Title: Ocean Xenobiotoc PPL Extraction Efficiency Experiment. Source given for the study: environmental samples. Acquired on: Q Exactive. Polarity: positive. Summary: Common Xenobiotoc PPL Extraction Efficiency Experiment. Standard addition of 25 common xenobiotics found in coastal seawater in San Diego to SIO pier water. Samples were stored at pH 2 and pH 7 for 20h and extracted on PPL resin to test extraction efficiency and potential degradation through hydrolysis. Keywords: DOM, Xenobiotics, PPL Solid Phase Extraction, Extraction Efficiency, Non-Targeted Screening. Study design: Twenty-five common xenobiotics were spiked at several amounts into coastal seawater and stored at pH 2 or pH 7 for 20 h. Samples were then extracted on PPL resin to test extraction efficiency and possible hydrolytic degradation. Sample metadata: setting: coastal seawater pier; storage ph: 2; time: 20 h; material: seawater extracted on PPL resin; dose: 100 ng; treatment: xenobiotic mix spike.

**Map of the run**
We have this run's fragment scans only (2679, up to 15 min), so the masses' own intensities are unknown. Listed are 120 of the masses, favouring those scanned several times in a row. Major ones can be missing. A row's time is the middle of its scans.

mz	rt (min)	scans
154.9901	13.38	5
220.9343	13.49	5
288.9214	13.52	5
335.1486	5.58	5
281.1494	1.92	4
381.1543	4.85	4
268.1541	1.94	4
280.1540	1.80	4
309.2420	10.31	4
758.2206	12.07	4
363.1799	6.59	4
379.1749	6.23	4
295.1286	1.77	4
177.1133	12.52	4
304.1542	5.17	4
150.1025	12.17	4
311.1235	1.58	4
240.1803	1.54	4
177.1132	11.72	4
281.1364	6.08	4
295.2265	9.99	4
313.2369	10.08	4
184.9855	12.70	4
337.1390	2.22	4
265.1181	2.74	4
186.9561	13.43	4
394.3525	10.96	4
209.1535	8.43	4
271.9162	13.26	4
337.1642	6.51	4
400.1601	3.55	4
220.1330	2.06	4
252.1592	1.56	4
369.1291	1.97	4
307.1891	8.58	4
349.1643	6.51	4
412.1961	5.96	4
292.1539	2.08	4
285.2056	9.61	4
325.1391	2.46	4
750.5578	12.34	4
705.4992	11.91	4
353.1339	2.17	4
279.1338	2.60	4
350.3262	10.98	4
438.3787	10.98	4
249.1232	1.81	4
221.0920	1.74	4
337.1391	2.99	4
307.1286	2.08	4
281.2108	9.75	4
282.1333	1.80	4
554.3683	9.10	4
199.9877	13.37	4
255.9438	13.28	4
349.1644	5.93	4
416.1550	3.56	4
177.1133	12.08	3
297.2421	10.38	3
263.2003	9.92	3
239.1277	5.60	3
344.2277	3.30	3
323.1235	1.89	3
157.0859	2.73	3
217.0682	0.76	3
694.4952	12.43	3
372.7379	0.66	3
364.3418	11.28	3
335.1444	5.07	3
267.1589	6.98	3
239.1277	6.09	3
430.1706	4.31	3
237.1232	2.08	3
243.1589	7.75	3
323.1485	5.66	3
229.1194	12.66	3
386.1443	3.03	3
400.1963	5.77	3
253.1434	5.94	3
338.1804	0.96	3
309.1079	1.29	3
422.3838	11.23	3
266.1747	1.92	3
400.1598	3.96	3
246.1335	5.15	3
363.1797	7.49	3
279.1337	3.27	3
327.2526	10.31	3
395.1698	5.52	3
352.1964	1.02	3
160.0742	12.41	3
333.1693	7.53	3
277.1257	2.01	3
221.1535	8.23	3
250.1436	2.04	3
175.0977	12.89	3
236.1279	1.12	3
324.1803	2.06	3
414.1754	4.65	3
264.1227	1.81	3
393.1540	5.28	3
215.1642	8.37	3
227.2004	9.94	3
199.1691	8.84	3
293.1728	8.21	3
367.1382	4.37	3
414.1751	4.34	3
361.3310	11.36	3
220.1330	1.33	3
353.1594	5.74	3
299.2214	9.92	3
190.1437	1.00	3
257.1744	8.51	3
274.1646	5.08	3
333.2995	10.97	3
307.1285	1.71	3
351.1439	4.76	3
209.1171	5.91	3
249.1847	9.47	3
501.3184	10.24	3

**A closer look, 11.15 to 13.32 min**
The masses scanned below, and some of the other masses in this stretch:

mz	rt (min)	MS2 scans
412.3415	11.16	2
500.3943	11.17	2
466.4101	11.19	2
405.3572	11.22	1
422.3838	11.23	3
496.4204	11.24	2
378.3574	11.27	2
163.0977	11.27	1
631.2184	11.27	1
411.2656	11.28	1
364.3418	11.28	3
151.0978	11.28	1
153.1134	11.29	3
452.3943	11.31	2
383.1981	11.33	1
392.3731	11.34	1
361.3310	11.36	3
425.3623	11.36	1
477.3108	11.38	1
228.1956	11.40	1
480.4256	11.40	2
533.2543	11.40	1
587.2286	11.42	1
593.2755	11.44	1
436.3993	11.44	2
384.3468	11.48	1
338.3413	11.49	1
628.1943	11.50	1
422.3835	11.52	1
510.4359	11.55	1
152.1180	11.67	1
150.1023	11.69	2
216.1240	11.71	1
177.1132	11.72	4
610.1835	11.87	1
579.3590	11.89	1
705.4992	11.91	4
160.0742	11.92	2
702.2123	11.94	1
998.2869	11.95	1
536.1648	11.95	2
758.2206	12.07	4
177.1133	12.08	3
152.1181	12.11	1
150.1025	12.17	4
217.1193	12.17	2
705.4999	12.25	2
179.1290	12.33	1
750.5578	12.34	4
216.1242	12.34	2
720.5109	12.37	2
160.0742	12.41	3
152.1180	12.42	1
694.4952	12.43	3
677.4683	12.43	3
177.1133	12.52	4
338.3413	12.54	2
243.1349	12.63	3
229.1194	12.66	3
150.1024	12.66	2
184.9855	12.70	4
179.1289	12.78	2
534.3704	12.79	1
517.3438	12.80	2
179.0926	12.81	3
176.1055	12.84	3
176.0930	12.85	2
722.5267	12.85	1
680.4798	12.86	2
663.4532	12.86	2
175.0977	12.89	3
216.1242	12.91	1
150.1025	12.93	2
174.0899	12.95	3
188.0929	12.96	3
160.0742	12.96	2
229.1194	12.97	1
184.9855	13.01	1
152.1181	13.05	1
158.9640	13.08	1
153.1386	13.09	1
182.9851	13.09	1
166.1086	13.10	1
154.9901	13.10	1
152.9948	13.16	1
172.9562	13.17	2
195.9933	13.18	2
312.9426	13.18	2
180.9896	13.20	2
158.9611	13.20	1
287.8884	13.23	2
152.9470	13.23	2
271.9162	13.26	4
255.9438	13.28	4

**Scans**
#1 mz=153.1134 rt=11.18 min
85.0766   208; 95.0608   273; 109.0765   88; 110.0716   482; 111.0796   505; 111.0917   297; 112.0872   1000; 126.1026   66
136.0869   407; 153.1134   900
Ion formula C7H13N4+; adduct and structure open.

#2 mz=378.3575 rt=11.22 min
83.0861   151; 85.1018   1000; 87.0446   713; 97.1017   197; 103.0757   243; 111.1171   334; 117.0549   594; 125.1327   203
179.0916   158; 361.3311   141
C21H48NO4+; most likely C21H44O4 as [M+NH4]+. No structure assigned.

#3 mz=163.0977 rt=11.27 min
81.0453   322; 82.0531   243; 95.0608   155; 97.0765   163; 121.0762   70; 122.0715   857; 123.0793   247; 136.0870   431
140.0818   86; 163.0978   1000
Ion formula C8H11N4+; adduct and structure open.

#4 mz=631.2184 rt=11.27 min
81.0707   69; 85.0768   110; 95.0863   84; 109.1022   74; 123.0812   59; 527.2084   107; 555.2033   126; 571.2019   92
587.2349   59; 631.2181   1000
By mass alone: 95.0863 C7H11+. No formula scored well. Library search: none.

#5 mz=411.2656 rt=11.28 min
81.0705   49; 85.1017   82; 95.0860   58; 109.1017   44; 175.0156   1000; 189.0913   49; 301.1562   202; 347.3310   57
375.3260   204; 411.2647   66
By mass alone: 95.0860 C7H11+, 85.1017 C6H13+. Ranked ion formulas (unconfirmed): C23H40O4P+, score 0.16. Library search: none.

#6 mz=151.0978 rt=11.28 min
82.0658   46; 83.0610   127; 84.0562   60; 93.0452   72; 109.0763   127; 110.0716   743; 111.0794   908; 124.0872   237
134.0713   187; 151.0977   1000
Ion formula C7H11N4+; adduct and structure open.

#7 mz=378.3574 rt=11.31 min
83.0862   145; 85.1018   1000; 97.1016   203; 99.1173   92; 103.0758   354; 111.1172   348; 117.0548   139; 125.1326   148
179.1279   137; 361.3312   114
C21H48NO4+; most likely C21H44O4 as [M+NH4]+. No structure assigned.

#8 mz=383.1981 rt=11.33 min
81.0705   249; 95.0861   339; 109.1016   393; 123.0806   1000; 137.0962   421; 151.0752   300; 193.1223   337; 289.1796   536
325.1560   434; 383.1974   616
By mass alone: 137.0962 C9H13O+, 109.1016 C8H13+, 95.0861 C7H11+, 81.0705 C6H9+. No formula scored well. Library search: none.

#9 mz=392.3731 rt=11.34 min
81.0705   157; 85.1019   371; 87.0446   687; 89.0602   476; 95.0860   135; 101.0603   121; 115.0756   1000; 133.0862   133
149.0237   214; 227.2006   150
Best ion formula, uncertain: C22H50NO4+. A better scan would help confirm this.
Possible structures for C22H46O4 [M+NH4]+ (probability):
- 31% 2-[2-(2-hexadecoxyethoxy)ethoxy]ethanol, CCCCCCCCCCCCCCCCOCCOCCOCCO
- 69% not listed

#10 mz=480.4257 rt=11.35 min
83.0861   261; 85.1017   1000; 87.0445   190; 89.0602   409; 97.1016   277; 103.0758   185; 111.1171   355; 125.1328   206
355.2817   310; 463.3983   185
C26H58NO6+; most likely C26H54O6 as [M+NH4]+. No structure assigned.

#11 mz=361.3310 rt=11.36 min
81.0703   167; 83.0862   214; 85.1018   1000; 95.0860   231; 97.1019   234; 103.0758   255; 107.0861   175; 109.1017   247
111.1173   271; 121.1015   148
C21H45O4+; most likely C21H44O4 as [M+H]+. No structure assigned.

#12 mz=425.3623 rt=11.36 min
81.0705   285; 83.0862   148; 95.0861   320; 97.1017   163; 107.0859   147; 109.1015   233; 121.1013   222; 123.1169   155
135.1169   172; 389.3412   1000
Ion formula C26H49O4+; adduct and structure open. Likely class: Fatty Acyls.

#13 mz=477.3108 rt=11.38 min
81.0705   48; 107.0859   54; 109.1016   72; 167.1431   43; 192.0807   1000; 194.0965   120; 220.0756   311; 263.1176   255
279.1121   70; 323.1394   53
Best ion formula, uncertain: C30H41N2O3+.

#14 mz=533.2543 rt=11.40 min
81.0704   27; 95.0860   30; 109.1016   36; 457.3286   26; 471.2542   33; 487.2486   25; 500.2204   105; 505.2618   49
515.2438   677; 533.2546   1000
C33H33N4O3+; most likely C33H32N4O3 as [M+H]+. No structure assigned.

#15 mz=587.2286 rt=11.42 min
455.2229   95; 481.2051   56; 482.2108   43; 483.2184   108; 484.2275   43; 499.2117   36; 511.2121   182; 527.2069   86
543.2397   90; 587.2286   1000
Precursor loses CO2 to 543.2397. C35H31N4O5+; most likely C35H30N4O5 as [M+H]+. No structure assigned.

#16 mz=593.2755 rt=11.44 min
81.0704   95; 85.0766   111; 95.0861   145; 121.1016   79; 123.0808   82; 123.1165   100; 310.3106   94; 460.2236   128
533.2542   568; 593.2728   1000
By mass alone: 95.0861 C7H11+, 85.0766 C4H9N2+, 81.0704 C6H9+. No formula scored well. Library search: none.

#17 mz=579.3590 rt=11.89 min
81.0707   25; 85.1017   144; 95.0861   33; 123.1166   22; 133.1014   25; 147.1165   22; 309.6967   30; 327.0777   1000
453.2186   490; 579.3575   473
C36H52O4P+; most likely C36H51O4P as [M+H]+. No structure assigned.

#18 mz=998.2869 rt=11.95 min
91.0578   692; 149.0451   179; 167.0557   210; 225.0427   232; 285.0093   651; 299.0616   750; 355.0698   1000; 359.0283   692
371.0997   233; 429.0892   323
Likely siloxane background ion.

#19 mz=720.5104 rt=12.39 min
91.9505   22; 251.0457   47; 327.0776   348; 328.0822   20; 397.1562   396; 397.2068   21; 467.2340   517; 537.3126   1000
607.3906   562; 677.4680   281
Ranked ion formulas (unconfirmed): C38H76NO7P2+, score 0.08. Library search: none.

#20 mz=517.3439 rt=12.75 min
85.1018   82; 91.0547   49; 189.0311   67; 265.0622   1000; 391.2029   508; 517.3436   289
Best ion formula, uncertain: C31H50O4P+. Likely class: Organic phosphoric acids and derivatives.

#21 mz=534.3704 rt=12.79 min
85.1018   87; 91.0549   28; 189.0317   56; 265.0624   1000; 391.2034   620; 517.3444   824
Best ion formula, uncertain: C31H53NO4P+. Likely class: Organic phosphoric acids and derivatives.

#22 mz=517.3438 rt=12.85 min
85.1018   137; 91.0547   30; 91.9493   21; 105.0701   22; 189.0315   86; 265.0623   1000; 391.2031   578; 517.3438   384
Best ion formula, uncertain: C31H50O4P+. Likely class: Organic phosphoric acids and derivatives.

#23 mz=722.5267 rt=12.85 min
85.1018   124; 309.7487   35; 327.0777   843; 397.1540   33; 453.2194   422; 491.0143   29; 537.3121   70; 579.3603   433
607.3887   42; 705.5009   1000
Best ion formula, uncertain: C45H73NO4P+.
Possible structures for C45H69O4P [M+NH4]+ (probability):
- 20% tris(4-nonylphenyl) phosphate, CCCCCCCCCc1ccc(OP(=O)(Oc2ccc(CCCCCCCCC)cc2)Oc2ccc(CCCCCCCCC)cc2)cc1
- 5% tris(2-nonylphenyl) phosphate, CCCCCCCCCc1ccccc1OP(=O)(Oc1ccccc1CCCCCCCCC)Oc1ccccc1CCCCCCCCC
- 3% (3-nonylphenyl) bis(4-nonylphenyl) phosphate, CCCCCCCCCc1ccc(OP(=O)(Oc2ccc(CCCCCCCCC)cc2)Oc2cccc(CCCCCCCCC)c2)cc1
- 3% CC(C)CCCCCCc1ccc(OP(=O)(Oc2ccc(CCCCCCC(C)C)cc2)Oc2ccc(CCCCCCC(C)C)cc2)cc1 (in silico)
- 69% not listed

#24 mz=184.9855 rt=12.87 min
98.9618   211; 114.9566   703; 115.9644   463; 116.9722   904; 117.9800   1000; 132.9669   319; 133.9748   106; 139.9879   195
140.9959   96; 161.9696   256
Likely inorganic or metal-containing ion.

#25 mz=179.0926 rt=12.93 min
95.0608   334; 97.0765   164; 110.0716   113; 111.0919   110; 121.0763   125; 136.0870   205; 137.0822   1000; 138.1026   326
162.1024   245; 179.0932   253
Precursor loses C2H2O to 137.0822, HNCO to 136.0870. C8H11N4O+; most likely C8H10N4O as [M+H]+. No structure assigned.

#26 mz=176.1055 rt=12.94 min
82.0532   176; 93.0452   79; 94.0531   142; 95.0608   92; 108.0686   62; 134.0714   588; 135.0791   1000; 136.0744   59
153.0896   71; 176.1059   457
By mass alone: 134.0714 C7H8N3+. No formula scored well. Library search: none.

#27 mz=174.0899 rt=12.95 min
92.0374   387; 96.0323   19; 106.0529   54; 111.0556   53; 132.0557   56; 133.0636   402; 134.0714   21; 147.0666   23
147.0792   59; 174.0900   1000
Precursor loses HCN to 147.0792. By mass alone: 147.0666 C7H7N4+, 134.0714 C7H8N3+, 132.0557 C7H6N3+. No formula scored well. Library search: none.

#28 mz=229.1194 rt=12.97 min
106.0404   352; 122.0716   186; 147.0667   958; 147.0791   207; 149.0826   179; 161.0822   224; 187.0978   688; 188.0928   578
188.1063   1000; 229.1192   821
Best ion formula, uncertain: C11H13N6+.

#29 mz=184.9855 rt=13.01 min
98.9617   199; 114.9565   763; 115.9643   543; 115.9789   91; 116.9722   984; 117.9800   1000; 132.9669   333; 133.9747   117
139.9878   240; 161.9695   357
Likely inorganic or metal-containing ion.

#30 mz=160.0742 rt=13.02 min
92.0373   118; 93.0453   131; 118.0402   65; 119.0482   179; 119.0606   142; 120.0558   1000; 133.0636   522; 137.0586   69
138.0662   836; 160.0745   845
Precursor loses HCN to 133.0636. By mass alone: 120.0558 C6H6N3+, 119.0606 C7H7N2+, 118.0402 C6H4N3+, 93.0453 C5H5N2+. No formula scored well. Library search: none.

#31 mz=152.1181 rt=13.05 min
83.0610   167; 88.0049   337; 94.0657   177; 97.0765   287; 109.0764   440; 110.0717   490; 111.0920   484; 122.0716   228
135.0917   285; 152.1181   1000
Precursor loses NH3 to 135.0917, C3H6 to 110.0717. Ion formula C8H14N3+; adduct and structure open. A better scan would help confirm this.

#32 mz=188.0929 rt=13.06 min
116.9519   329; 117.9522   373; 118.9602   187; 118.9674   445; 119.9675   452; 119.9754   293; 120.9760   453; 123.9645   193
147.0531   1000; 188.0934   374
Ion formula C9H10N5+; adduct and structure open. A better scan would help confirm this. Much of the strong signal is not assigned to this ion.

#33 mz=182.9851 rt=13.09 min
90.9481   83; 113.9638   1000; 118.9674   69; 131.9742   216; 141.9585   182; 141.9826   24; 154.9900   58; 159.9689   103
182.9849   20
Likely inorganic or metal-containing ion.

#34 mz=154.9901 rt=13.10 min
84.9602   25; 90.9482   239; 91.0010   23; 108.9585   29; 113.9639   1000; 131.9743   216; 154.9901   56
Likely inorganic or metal-containing ion.

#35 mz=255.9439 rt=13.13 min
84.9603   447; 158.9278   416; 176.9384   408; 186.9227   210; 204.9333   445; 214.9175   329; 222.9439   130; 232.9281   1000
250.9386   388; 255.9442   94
Likely inorganic or metal-containing ion.

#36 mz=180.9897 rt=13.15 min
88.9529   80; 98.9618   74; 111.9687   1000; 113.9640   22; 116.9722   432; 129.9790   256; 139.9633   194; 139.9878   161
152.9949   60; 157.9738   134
Likely inorganic or metal-containing ion.

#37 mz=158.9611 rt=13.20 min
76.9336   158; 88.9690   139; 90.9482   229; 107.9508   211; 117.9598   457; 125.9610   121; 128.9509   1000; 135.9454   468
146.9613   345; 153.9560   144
Likely inorganic or metal-containing ion.

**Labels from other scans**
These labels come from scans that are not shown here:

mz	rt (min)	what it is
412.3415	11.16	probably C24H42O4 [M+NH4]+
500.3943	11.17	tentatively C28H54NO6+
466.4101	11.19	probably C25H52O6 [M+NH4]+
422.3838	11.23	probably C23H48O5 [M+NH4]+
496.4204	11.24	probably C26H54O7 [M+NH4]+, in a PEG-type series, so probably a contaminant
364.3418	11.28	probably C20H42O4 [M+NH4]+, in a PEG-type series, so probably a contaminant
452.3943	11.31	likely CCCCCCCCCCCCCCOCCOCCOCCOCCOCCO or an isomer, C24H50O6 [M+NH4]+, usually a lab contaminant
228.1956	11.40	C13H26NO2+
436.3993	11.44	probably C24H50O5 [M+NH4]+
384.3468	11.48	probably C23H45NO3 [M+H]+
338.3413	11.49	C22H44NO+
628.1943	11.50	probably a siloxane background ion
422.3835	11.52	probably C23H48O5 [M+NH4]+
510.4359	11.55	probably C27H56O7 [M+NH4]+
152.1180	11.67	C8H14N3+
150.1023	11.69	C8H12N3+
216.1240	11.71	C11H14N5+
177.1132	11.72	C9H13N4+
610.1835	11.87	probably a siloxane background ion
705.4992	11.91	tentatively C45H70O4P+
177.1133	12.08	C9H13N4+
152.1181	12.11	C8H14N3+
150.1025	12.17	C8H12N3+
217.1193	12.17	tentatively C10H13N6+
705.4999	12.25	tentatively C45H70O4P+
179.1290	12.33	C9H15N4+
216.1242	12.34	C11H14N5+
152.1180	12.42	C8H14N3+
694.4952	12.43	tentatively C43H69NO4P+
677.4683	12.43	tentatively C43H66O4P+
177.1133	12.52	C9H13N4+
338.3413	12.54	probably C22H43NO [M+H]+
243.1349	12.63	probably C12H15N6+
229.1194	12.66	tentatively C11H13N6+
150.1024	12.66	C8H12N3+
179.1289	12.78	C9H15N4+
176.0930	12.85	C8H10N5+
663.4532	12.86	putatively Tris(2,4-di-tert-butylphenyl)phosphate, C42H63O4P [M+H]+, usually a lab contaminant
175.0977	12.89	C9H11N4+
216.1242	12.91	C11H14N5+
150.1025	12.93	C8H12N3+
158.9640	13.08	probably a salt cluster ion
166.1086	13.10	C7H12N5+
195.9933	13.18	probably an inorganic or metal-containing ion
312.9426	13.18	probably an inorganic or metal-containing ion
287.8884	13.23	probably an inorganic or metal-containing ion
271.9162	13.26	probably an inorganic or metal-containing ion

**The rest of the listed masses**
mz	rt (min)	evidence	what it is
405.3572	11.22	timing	probably [M+H]+ of the molecule that gives 422.3838 (C23H48O5)
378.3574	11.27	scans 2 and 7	probably C21H44O4 [M+NH4]+
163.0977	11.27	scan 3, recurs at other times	C8H11N4+ (perhaps background, or a peak's tail)
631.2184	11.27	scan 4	unlabelled
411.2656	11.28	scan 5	unlabelled
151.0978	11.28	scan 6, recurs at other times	C7H11N4+ (perhaps background, or a peak's tail)
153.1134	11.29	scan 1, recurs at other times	C7H13N4+ (perhaps background, or a peak's tail)
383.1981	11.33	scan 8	unlabelled
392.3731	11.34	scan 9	tentatively C22H50NO4+
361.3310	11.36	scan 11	probably C21H44O4 [M+H]+
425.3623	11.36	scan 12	C26H49O4+
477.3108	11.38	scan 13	tentatively C30H41N2O3+
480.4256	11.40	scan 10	probably C26H54O6 [M+NH4]+
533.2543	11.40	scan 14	probably C33H32N4O3 [M+H]+
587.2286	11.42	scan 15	probably C35H30N4O5 [M+H]+
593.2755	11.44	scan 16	unlabelled
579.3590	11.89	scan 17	probably C36H51O4P [M+H]+
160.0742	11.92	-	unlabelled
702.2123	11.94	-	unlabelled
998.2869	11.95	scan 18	probably a siloxane background ion
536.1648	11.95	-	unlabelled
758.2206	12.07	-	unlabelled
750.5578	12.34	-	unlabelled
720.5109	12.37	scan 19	unlabelled
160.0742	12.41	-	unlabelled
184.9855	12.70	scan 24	probably an inorganic or metal-containing ion
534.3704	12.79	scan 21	tentatively C31H53NO4P+
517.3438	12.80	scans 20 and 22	tentatively C31H50O4P+
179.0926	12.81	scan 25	probably C8H10N4O [M+H]+
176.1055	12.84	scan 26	unlabelled
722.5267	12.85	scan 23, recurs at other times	tentatively C45H73NO4P+ (perhaps background, or a peak's tail)
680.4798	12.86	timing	probably [M+NH4]+ of the molecule that gives 663.4532 (putatively Tris(2,4-di-tert-butylphenyl)phosphate), usually a lab contaminant
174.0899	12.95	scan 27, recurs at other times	unlabelled (perhaps background, or a peak's tail)
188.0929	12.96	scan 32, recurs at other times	probably C9H10N5+ (the spectrum may be mixed) (perhaps background, or a peak's tail)
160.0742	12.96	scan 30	unlabelled
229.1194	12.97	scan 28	tentatively C11H13N6+
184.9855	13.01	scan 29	probably an inorganic or metal-containing ion
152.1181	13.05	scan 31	probably C8H14N3+
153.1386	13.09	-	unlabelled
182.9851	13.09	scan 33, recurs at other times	probably an inorganic or metal-containing ion (perhaps background, or a peak's tail)
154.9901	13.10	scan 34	probably an inorganic or metal-containing ion
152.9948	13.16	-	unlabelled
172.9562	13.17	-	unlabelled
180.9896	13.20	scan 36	probably an inorganic or metal-containing ion
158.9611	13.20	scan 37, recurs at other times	probably an inorganic or metal-containing ion (perhaps background, or a peak's tail)
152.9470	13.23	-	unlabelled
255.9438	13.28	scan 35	probably an inorganic or metal-containing ion

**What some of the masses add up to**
- At 11.23 min, 2 masses probably come from one molecule, C23H48O5: 422.3838 [M+NH4]+ and 405.3572 [M+H]+.
- At 12.86 min, 2 masses probably come from one molecule, putatively Tris(2,4-di-tert-butylphenyl)phosphate (C42H63O4P), usually a lab contaminant: 663.4532 [M+H]+ and 680.4798 [M+NH4]+.